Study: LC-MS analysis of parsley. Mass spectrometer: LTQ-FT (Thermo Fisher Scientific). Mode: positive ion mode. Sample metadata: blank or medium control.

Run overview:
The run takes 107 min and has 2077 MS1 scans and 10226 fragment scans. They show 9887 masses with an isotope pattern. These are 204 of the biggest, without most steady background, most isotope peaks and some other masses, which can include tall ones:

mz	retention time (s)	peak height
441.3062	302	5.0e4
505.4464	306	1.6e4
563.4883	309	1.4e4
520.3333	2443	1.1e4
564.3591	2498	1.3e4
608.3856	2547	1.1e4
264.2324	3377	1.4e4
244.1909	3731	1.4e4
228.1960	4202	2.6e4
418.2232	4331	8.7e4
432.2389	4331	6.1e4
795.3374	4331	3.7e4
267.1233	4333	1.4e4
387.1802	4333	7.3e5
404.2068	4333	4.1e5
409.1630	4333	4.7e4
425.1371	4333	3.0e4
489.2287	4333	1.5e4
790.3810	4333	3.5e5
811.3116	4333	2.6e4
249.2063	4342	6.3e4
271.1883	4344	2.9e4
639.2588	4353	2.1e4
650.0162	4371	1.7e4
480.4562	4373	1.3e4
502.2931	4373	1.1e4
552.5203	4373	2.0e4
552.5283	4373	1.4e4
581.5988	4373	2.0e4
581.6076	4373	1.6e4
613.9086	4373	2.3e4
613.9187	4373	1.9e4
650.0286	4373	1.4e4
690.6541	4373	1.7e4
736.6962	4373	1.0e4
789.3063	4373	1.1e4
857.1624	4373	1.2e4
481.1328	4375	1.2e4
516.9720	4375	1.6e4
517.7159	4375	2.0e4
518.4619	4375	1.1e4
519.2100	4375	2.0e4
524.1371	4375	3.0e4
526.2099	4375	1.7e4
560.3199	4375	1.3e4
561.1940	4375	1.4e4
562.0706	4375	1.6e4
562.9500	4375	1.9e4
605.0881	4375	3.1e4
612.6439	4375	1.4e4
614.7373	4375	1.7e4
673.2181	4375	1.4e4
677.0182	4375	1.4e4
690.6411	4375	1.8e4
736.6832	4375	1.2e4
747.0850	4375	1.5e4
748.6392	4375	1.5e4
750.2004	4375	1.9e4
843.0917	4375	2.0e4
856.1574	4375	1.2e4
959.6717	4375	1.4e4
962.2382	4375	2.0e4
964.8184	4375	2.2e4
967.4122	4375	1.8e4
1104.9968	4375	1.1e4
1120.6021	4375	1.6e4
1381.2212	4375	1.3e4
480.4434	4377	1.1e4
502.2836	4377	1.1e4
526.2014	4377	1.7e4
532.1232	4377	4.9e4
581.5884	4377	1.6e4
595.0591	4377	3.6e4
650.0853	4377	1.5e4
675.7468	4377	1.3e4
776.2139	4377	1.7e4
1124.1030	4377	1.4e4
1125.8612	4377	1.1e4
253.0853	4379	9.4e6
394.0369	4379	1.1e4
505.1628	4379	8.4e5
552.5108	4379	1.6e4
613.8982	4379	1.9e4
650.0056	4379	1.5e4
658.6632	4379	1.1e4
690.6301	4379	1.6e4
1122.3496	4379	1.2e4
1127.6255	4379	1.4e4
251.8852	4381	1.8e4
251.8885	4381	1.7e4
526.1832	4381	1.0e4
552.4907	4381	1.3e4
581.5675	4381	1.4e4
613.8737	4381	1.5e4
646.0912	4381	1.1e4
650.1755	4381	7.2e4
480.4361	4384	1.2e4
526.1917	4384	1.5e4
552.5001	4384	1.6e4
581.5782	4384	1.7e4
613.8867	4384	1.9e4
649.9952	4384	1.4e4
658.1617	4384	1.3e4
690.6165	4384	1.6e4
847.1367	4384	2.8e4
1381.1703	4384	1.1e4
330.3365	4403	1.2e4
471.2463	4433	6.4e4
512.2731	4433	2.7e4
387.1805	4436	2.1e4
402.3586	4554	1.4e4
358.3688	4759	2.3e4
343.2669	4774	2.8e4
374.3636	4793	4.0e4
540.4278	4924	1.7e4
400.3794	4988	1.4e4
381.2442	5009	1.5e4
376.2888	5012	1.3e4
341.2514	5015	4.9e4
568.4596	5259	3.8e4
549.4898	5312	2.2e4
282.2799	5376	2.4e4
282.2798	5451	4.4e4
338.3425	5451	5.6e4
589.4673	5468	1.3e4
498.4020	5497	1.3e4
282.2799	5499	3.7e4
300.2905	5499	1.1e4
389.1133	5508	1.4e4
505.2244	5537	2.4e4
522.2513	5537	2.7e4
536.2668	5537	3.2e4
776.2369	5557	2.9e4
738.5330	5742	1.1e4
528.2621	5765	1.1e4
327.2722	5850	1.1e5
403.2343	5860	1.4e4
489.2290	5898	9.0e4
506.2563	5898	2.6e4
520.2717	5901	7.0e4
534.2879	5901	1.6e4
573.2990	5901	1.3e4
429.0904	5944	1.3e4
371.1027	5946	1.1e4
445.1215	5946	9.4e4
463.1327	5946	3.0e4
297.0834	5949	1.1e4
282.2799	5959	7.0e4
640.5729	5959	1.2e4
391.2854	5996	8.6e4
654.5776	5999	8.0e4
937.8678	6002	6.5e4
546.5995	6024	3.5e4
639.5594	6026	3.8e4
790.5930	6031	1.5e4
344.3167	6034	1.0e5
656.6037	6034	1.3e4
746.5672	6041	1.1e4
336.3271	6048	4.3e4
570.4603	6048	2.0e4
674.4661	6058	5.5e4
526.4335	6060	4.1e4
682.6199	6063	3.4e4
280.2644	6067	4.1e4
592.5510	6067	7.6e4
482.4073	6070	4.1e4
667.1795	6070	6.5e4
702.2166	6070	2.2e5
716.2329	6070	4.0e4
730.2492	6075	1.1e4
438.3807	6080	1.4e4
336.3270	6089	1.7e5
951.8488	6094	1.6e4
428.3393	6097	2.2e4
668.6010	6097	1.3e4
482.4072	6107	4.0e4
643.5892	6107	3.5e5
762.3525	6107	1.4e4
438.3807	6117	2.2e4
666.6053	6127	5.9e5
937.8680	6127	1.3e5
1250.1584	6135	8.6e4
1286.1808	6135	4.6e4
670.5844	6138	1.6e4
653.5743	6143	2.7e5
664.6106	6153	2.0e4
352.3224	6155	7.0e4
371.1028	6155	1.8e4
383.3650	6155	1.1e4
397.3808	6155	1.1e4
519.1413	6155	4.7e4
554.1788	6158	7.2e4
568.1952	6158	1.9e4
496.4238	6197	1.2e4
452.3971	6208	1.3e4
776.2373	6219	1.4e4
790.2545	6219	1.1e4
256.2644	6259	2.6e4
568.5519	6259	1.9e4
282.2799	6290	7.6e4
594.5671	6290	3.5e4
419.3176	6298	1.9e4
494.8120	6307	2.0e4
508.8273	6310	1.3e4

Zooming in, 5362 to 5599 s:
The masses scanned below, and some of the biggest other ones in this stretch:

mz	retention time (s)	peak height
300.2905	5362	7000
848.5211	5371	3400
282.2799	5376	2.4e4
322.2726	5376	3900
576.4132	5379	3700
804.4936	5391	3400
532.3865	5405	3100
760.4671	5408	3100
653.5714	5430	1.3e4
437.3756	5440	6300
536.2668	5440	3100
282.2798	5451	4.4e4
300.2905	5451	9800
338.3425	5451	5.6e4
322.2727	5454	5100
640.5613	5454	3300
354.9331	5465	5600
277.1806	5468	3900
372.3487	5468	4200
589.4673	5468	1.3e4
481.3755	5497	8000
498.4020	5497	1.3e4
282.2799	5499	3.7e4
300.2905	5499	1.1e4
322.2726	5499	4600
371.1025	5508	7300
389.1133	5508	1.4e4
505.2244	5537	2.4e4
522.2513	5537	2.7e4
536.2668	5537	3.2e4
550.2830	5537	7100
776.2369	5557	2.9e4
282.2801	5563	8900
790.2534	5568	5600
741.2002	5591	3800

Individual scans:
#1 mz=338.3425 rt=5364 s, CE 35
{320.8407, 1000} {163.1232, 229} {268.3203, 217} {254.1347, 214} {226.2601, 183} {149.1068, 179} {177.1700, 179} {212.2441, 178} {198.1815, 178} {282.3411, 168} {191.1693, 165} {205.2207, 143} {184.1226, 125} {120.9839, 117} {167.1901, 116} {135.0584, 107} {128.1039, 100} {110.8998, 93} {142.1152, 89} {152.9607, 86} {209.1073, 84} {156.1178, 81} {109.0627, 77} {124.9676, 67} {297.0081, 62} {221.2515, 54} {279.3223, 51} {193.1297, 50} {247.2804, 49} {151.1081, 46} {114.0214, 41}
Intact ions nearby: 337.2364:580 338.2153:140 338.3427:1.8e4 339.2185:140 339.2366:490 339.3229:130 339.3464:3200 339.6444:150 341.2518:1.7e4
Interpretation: Ion formula probably C22H44NO+. Possibly formed in the source. Some main peaks are unassigned, so the spectrum may be mixed.

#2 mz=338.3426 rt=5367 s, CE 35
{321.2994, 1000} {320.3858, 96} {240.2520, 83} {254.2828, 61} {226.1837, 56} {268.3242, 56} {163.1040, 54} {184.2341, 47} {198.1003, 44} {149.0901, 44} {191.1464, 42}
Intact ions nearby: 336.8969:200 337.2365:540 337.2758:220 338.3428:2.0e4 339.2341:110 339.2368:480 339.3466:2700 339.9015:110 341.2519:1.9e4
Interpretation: Ion formula probably C22H44NO+. Possibly formed in the source. Some main peaks are unassigned, so the spectrum may be mixed.

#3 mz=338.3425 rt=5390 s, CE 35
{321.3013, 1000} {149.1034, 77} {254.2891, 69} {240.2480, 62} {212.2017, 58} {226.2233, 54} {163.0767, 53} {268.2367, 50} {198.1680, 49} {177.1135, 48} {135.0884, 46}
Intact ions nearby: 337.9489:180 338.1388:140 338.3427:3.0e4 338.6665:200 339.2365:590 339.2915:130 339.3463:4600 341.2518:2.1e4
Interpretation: Formula candidates: C22H44NO+, score 0.14. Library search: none.

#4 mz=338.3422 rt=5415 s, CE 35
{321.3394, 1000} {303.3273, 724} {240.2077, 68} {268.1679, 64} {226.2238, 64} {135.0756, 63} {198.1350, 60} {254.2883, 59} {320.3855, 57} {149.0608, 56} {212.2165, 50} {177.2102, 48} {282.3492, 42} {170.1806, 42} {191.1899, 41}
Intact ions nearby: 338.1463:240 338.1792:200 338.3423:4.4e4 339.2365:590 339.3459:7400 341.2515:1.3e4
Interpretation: Ion formula probably C22H44NO+.

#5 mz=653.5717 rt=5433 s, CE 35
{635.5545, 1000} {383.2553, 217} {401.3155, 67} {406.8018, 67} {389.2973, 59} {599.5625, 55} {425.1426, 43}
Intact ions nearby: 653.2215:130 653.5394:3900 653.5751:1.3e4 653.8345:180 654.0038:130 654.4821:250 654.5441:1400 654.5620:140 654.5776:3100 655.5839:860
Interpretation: Ion formula probably C40H77O6+.

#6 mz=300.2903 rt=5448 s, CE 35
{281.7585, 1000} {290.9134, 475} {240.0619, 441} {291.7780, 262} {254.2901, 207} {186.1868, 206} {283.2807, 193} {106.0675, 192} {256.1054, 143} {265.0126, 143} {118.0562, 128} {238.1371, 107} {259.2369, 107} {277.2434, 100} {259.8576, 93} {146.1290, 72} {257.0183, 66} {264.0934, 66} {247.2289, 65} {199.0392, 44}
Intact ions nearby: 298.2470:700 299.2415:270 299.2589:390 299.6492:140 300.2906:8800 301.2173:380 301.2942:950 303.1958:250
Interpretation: Ion formula probably C18H38NO2+. This ion alone may not settle the call. Some main peaks are unassigned, so the spectrum may be mixed.

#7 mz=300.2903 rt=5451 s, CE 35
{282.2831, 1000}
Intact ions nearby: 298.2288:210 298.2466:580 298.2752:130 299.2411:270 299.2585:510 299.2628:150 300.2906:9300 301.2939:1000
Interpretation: Ion formula probably C18H38NO2+.

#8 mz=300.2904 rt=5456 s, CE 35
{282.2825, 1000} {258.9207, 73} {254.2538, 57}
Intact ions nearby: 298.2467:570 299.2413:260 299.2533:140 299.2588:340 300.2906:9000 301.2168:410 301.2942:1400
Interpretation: Ion formula probably C18H38NO2+.

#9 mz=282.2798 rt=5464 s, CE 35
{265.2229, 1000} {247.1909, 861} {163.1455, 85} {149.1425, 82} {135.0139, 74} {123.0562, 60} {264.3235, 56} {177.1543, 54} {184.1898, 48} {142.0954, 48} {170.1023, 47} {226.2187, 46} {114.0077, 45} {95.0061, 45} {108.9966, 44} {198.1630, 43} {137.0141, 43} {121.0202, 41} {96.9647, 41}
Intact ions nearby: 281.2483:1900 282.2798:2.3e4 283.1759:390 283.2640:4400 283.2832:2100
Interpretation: Ion formula probably C18H36NO+. A better scan would help confirm this. Some main peaks are unassigned, so the spectrum may be mixed.

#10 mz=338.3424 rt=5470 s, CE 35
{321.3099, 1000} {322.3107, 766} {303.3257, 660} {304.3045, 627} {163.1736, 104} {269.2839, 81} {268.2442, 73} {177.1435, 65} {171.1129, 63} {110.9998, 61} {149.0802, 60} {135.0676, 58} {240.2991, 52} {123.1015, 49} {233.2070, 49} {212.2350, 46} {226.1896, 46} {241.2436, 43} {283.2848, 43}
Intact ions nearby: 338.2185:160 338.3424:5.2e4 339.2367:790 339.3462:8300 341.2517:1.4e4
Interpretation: Ion formula probably C22H44NO+. This spectrum alone may not be enough to confirm it. Some main peaks are unassigned, so the spectrum may be mixed.

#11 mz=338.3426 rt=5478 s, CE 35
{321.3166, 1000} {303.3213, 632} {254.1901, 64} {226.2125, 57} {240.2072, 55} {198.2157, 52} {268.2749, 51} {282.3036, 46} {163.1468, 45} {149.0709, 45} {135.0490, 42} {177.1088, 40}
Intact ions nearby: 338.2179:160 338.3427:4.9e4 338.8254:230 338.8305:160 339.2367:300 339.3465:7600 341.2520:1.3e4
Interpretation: Ion formula probably C22H44NO+. This spectrum alone may not be enough to confirm it.
Peak assignments:
  321.3166: C22H41O+ (loss of NH3)

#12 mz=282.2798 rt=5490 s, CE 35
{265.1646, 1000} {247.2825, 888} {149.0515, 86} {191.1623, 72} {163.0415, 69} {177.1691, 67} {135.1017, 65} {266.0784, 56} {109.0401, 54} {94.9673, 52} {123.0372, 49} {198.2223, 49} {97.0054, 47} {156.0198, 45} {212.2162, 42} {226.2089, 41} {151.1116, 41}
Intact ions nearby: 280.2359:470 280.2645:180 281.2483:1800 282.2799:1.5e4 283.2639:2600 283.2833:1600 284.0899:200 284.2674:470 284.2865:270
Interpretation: No formula scored well. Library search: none.

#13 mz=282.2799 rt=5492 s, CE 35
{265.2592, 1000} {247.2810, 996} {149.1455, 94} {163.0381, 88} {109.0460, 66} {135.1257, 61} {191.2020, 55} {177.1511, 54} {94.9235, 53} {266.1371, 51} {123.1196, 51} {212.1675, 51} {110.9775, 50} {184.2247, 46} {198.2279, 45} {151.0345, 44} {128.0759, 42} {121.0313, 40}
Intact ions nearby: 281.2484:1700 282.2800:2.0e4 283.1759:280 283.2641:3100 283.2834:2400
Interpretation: Ion formula probably C18H36NO+. A better scan would help confirm this. Some main peaks are unassigned, so the spectrum may be mixed.

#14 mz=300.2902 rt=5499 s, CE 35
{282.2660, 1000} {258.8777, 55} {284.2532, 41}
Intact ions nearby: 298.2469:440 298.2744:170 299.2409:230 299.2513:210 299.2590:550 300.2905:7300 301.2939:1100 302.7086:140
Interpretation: Ion formula probably C18H38NO2+. Some main peaks are unassigned, so the spectrum may be mixed.

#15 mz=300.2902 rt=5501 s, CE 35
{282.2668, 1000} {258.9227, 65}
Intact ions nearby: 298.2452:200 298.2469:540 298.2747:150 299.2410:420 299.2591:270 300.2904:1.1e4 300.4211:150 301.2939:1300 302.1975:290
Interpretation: Ion formula probably C18H38NO2+. Some main peaks are unassigned, so the spectrum may be mixed.

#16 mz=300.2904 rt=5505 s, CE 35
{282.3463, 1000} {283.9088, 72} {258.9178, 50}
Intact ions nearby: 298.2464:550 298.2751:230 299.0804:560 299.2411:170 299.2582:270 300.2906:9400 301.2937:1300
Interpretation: Ion formula probably C18H38NO2+. This ion alone may not settle the call. Some main peaks are unassigned, so the spectrum may be mixed.

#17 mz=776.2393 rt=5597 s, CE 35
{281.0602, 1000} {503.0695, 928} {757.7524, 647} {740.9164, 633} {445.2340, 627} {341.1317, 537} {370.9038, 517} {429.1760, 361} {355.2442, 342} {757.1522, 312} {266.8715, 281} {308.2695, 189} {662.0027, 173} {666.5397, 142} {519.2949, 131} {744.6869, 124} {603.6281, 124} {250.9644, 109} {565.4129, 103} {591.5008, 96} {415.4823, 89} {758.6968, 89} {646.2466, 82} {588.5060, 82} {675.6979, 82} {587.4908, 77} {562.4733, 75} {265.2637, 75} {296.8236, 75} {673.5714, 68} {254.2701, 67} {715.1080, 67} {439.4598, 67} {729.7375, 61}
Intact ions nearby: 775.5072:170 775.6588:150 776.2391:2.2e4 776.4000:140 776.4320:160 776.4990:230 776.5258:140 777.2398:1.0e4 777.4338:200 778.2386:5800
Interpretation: Ion formula probably C36H42NO18+.

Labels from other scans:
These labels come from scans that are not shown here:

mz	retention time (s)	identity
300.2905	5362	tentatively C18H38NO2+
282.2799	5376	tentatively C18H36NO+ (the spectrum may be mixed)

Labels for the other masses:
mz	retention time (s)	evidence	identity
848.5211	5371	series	likely an ethoxylated polymer, one of a series 44.026 Da apart in neutral mass
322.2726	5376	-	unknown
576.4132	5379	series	likely an ethoxylated polymer, one of a series 44.026 Da apart in neutral mass
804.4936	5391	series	likely an ethoxylated polymer, one of a series 44.026 Da apart in neutral mass
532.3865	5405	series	likely an ethoxylated polymer, one of a series 44.026 Da apart in neutral mass
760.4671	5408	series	likely an ethoxylated polymer, one of a series 44.026 Da apart in neutral mass
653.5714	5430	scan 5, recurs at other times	tentatively C40H77O6+ (perhaps background, or a peak's tail)
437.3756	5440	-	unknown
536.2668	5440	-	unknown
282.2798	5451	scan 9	tentatively C18H36NO+ (the spectrum may be mixed)
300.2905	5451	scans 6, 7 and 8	tentatively C18H38NO2+ (the spectrum may be mixed)
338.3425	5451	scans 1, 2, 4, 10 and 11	tentatively C22H44NO+ (the spectrum may be mixed)
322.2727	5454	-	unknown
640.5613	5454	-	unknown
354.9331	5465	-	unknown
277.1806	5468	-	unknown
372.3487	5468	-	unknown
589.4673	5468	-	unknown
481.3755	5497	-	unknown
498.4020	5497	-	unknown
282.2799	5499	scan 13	tentatively C18H36NO+ (the spectrum may be mixed)
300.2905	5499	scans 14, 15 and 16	tentatively C18H38NO2+ (the spectrum may be mixed)
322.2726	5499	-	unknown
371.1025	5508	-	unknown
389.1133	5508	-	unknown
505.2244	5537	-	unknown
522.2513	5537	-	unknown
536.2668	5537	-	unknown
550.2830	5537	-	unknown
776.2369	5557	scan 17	tentatively C36H42NO18+
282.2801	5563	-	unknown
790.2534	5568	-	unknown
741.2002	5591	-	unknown